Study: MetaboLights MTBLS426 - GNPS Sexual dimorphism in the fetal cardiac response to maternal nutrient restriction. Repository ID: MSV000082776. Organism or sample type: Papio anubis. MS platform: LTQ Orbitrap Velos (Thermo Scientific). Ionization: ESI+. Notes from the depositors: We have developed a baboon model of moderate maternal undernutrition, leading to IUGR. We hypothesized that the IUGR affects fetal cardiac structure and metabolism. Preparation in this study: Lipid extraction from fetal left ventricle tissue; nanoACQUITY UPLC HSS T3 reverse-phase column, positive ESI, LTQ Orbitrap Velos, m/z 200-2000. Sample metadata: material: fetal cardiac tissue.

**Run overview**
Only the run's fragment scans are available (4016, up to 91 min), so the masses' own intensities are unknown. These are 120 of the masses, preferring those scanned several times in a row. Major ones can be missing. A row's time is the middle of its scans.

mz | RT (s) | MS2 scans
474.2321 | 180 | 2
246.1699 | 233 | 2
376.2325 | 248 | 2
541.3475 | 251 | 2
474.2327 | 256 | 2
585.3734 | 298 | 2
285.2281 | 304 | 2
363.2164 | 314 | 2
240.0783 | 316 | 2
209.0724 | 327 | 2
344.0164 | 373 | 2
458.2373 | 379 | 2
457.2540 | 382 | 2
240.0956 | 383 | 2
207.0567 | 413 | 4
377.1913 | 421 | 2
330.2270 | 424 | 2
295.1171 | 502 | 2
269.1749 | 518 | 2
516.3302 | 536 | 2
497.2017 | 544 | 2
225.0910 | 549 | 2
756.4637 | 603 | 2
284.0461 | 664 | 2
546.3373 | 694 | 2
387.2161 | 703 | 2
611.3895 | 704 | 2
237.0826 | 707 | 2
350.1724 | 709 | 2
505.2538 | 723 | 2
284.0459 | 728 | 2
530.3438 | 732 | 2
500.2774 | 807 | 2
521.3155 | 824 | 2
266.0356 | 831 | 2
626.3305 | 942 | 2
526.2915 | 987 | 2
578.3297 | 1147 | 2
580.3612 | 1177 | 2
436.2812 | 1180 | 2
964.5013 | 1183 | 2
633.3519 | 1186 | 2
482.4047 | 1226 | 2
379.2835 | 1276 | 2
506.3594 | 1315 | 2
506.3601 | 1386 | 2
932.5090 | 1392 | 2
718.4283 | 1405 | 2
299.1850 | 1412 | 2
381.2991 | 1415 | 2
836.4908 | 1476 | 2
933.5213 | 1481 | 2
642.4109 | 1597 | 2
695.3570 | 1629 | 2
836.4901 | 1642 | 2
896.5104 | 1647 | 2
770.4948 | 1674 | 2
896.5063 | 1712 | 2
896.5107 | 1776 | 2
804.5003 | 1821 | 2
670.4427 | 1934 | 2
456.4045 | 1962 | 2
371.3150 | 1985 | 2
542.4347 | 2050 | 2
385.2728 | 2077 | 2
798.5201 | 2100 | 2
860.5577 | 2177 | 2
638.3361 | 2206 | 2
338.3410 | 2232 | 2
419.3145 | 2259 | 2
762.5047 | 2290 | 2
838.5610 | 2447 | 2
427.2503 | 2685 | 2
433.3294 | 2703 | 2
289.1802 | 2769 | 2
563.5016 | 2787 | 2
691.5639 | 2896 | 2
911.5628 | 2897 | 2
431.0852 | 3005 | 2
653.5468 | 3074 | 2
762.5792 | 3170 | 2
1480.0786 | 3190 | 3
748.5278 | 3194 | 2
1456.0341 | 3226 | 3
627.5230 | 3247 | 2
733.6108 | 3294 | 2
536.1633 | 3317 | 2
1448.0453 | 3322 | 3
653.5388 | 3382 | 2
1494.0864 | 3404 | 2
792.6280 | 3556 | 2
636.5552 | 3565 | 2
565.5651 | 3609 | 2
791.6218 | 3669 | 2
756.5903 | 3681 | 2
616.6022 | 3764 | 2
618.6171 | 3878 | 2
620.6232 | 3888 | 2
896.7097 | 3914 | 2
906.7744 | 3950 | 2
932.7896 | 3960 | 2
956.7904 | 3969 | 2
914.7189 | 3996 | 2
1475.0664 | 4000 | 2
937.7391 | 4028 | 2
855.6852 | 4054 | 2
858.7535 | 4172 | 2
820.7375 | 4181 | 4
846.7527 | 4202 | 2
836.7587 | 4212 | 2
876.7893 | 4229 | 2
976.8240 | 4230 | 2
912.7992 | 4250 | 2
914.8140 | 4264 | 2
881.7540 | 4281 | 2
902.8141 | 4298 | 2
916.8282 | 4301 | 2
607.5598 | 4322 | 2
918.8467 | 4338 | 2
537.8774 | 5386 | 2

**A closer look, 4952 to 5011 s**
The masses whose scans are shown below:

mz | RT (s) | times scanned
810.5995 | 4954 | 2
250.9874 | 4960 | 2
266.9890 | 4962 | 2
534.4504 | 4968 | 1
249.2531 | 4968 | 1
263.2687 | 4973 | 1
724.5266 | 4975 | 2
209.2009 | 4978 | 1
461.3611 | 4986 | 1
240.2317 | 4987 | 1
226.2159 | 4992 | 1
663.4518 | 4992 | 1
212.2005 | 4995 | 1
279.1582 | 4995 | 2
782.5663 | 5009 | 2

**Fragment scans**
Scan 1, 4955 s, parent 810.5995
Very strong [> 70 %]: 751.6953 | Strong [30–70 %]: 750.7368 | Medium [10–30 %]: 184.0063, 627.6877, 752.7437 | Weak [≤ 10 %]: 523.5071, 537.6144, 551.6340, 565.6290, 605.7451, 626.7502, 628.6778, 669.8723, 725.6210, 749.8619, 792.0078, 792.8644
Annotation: Tentative composition C46H85NO8P+. Some main peaks are unassigned, so the spectrum may be mixed.

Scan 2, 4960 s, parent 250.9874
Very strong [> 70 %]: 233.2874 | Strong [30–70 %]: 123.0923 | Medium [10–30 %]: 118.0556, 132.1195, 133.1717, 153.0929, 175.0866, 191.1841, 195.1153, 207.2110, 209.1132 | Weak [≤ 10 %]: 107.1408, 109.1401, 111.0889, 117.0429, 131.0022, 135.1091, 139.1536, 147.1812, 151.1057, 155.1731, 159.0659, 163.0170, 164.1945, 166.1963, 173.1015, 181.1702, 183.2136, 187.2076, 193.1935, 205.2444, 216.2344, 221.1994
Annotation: Reads as inorganic or metal-containing ion. This scan alone may not settle the call.

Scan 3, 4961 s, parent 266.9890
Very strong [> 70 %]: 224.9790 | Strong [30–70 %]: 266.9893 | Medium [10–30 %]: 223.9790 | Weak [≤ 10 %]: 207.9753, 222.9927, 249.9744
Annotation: Reads as inorganic or metal-containing ion.

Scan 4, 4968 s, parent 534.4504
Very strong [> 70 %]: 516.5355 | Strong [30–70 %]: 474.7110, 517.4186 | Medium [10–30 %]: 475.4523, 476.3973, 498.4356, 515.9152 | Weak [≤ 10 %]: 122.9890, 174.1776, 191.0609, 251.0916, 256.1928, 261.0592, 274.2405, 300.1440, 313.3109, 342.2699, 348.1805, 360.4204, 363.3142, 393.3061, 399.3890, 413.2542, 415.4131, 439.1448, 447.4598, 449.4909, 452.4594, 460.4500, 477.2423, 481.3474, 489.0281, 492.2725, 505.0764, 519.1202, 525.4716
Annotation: Tentative composition C33H60NO4+. Some main peaks are unassigned, so the spectrum may be mixed.

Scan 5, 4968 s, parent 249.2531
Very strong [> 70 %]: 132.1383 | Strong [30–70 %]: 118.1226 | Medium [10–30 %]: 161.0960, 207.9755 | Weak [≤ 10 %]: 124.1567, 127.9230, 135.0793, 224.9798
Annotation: Small ions: 132.1383 C7H18NO+, 118.1226 C6H16NO+.

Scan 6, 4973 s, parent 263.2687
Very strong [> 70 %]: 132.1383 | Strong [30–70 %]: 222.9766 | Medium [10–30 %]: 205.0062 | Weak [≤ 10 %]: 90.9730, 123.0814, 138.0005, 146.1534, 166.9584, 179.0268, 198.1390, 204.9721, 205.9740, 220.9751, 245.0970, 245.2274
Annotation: Tentative composition C14H35N2O2+.
Assigned peaks:
  132.1383 = C7H18NO+

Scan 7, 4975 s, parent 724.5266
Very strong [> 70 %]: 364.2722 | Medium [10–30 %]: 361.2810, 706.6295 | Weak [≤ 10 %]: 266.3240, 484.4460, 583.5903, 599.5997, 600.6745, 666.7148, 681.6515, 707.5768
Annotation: Tentative composition C41H75NO7P+. Class: Glycerophospholipids.

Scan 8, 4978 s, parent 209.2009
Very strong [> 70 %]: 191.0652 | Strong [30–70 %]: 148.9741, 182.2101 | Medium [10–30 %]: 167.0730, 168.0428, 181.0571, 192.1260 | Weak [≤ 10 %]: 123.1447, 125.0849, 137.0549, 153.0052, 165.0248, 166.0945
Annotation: The ion is C13H25N2+. This scan alone may not settle the call. Some main peaks are unassigned, so the spectrum may be mixed.

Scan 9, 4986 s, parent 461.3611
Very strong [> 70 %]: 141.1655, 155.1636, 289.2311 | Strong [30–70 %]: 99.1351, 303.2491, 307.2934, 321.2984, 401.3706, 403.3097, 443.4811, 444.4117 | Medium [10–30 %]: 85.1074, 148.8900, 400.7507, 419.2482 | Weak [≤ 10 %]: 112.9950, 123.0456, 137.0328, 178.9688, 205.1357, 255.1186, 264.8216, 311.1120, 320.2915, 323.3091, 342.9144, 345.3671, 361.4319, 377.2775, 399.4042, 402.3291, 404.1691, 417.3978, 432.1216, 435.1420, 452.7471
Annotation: Tentative composition C29H49O4+. This scan alone may not settle the call. Some main peaks are unassigned, so the spectrum may be mixed.

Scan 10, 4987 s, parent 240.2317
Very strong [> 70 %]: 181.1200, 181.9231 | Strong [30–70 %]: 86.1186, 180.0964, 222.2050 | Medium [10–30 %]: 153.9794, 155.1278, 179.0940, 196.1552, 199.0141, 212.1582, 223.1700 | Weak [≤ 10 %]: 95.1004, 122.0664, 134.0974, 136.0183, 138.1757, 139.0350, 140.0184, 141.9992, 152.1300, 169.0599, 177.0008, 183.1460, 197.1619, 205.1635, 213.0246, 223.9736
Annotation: Tentative composition C15H30NO+. Some main peaks are unassigned, so the spectrum may be mixed.

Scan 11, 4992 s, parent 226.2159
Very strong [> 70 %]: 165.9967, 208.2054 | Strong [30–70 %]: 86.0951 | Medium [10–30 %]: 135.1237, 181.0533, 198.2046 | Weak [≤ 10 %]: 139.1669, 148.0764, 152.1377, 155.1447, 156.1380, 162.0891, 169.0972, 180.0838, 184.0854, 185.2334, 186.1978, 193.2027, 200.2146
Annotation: Tentative composition C14H28NO+.

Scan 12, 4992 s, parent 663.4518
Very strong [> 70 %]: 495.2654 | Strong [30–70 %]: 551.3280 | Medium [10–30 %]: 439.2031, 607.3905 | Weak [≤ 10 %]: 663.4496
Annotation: Likely Tris(2,4-di-tert-butylphenyl)phosphate, CC(C)(C)c1ccc(OP(=O)(Oc2ccc(C(C)(C)C)cc2C(C)(C)C)Oc2ccc(C(C)(C)C)cc2C(C)(C)C)c(C(C)(C)C)c1 (C42H63O4P, [M+H]+). Class: Organic phosphoric acids and derivatives.
Assigned peaks:
  663.4496 = precursor
  607.3905 = C38H56O4P+ (loss of C4H8)
  551.3280 = C34H48O4P+
  495.2654 = C30H40O4P+
  439.2031 = C26H32O4P+
Candidates for C42H63O4P [M+H]+, with the chance of each:
  Tris(2,4-di-tert-butylphenyl)phosphate, CC(C)(C)c1ccc(OP(=O)(Oc2ccc(C(C)(C)C)cc2C(C)(C)C)Oc2ccc(C(C)(C)C)cc2C(C)(C)C)c(C(C)(C)C)c1 (0.80)
  tris(3,5-ditert-butylphenyl) phosphate, CC(C)(C)c1cc(OP(=O)(Oc2cc(C(C)(C)C)cc(C(C)(C)C)c2)Oc2cc(C(C)(C)C)cc(C(C)(C)C)c2)cc(C(C)(C)C)c1 (0.04)
  other (0.16)

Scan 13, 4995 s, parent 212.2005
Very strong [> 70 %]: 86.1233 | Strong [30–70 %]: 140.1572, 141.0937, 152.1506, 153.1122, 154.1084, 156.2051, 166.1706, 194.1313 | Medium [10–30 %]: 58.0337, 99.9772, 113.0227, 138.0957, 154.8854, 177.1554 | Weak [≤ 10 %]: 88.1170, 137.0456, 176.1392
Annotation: Tentative composition C13H26NO+. Some main peaks are unassigned, so the spectrum may be mixed.

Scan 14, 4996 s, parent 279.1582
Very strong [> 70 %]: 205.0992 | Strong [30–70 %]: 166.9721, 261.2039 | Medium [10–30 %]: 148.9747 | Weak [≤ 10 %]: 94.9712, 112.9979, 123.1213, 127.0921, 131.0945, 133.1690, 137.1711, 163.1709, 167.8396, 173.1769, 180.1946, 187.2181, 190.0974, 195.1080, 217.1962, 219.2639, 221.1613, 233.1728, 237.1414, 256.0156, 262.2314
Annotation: The ion is C16H23O4+. This scan alone may not settle the call. Some main peaks are unassigned, so the spectrum may be mixed.

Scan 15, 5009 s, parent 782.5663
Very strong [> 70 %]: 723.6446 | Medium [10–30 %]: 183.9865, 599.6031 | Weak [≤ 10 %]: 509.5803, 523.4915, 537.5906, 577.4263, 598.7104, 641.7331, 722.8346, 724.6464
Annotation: Tentative composition C44H81NO8P+. This scan alone may not settle the call. Some main peaks are unassigned, so the spectrum may be mixed.

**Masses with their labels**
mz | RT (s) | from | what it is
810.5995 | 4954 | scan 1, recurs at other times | tentatively C46H85NO8P+ (the spectrum may be mixed) (perhaps background, or a peak's tail)
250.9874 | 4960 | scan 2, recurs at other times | probably an inorganic or metal-containing ion (perhaps background, or a peak's tail)
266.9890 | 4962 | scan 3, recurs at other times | probably an inorganic or metal-containing ion (perhaps background, or a peak's tail)
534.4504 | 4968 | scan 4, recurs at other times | tentatively C33H60NO4+ (the spectrum may be mixed) (perhaps background, or a peak's tail)
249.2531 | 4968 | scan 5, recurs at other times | no label (perhaps background, or a peak's tail)
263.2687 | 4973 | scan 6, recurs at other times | tentatively C14H35N2O2+ (perhaps background, or a peak's tail)
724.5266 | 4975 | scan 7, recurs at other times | tentatively C41H75NO7P+ (perhaps background, or a peak's tail)
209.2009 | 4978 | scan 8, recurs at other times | probably C13H25N2+ (the spectrum may be mixed) (perhaps background, or a peak's tail)
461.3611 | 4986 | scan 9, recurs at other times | tentatively C29H49O4+ (the spectrum may be mixed) (perhaps background, or a peak's tail)
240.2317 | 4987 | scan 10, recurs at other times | tentatively C15H30NO+ (the spectrum may be mixed) (perhaps background, or a peak's tail)
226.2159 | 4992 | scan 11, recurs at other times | tentatively C14H28NO+ (perhaps background, or a peak's tail)
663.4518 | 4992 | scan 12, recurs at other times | likely Tris(2,4-di-tert-butylphenyl)phosphate, C42H63O4P [M+H]+, usually a lab contaminant (perhaps background, or a peak's tail)
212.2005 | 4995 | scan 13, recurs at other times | tentatively C13H26NO+ (the spectrum may be mixed) (perhaps background, or a peak's tail)
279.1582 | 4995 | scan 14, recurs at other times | probably C16H23O4+ (the spectrum may be mixed) (perhaps background, or a peak's tail)
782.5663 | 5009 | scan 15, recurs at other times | tentatively C44H81NO8P+ (the spectrum may be mixed) (perhaps background, or a peak's tail)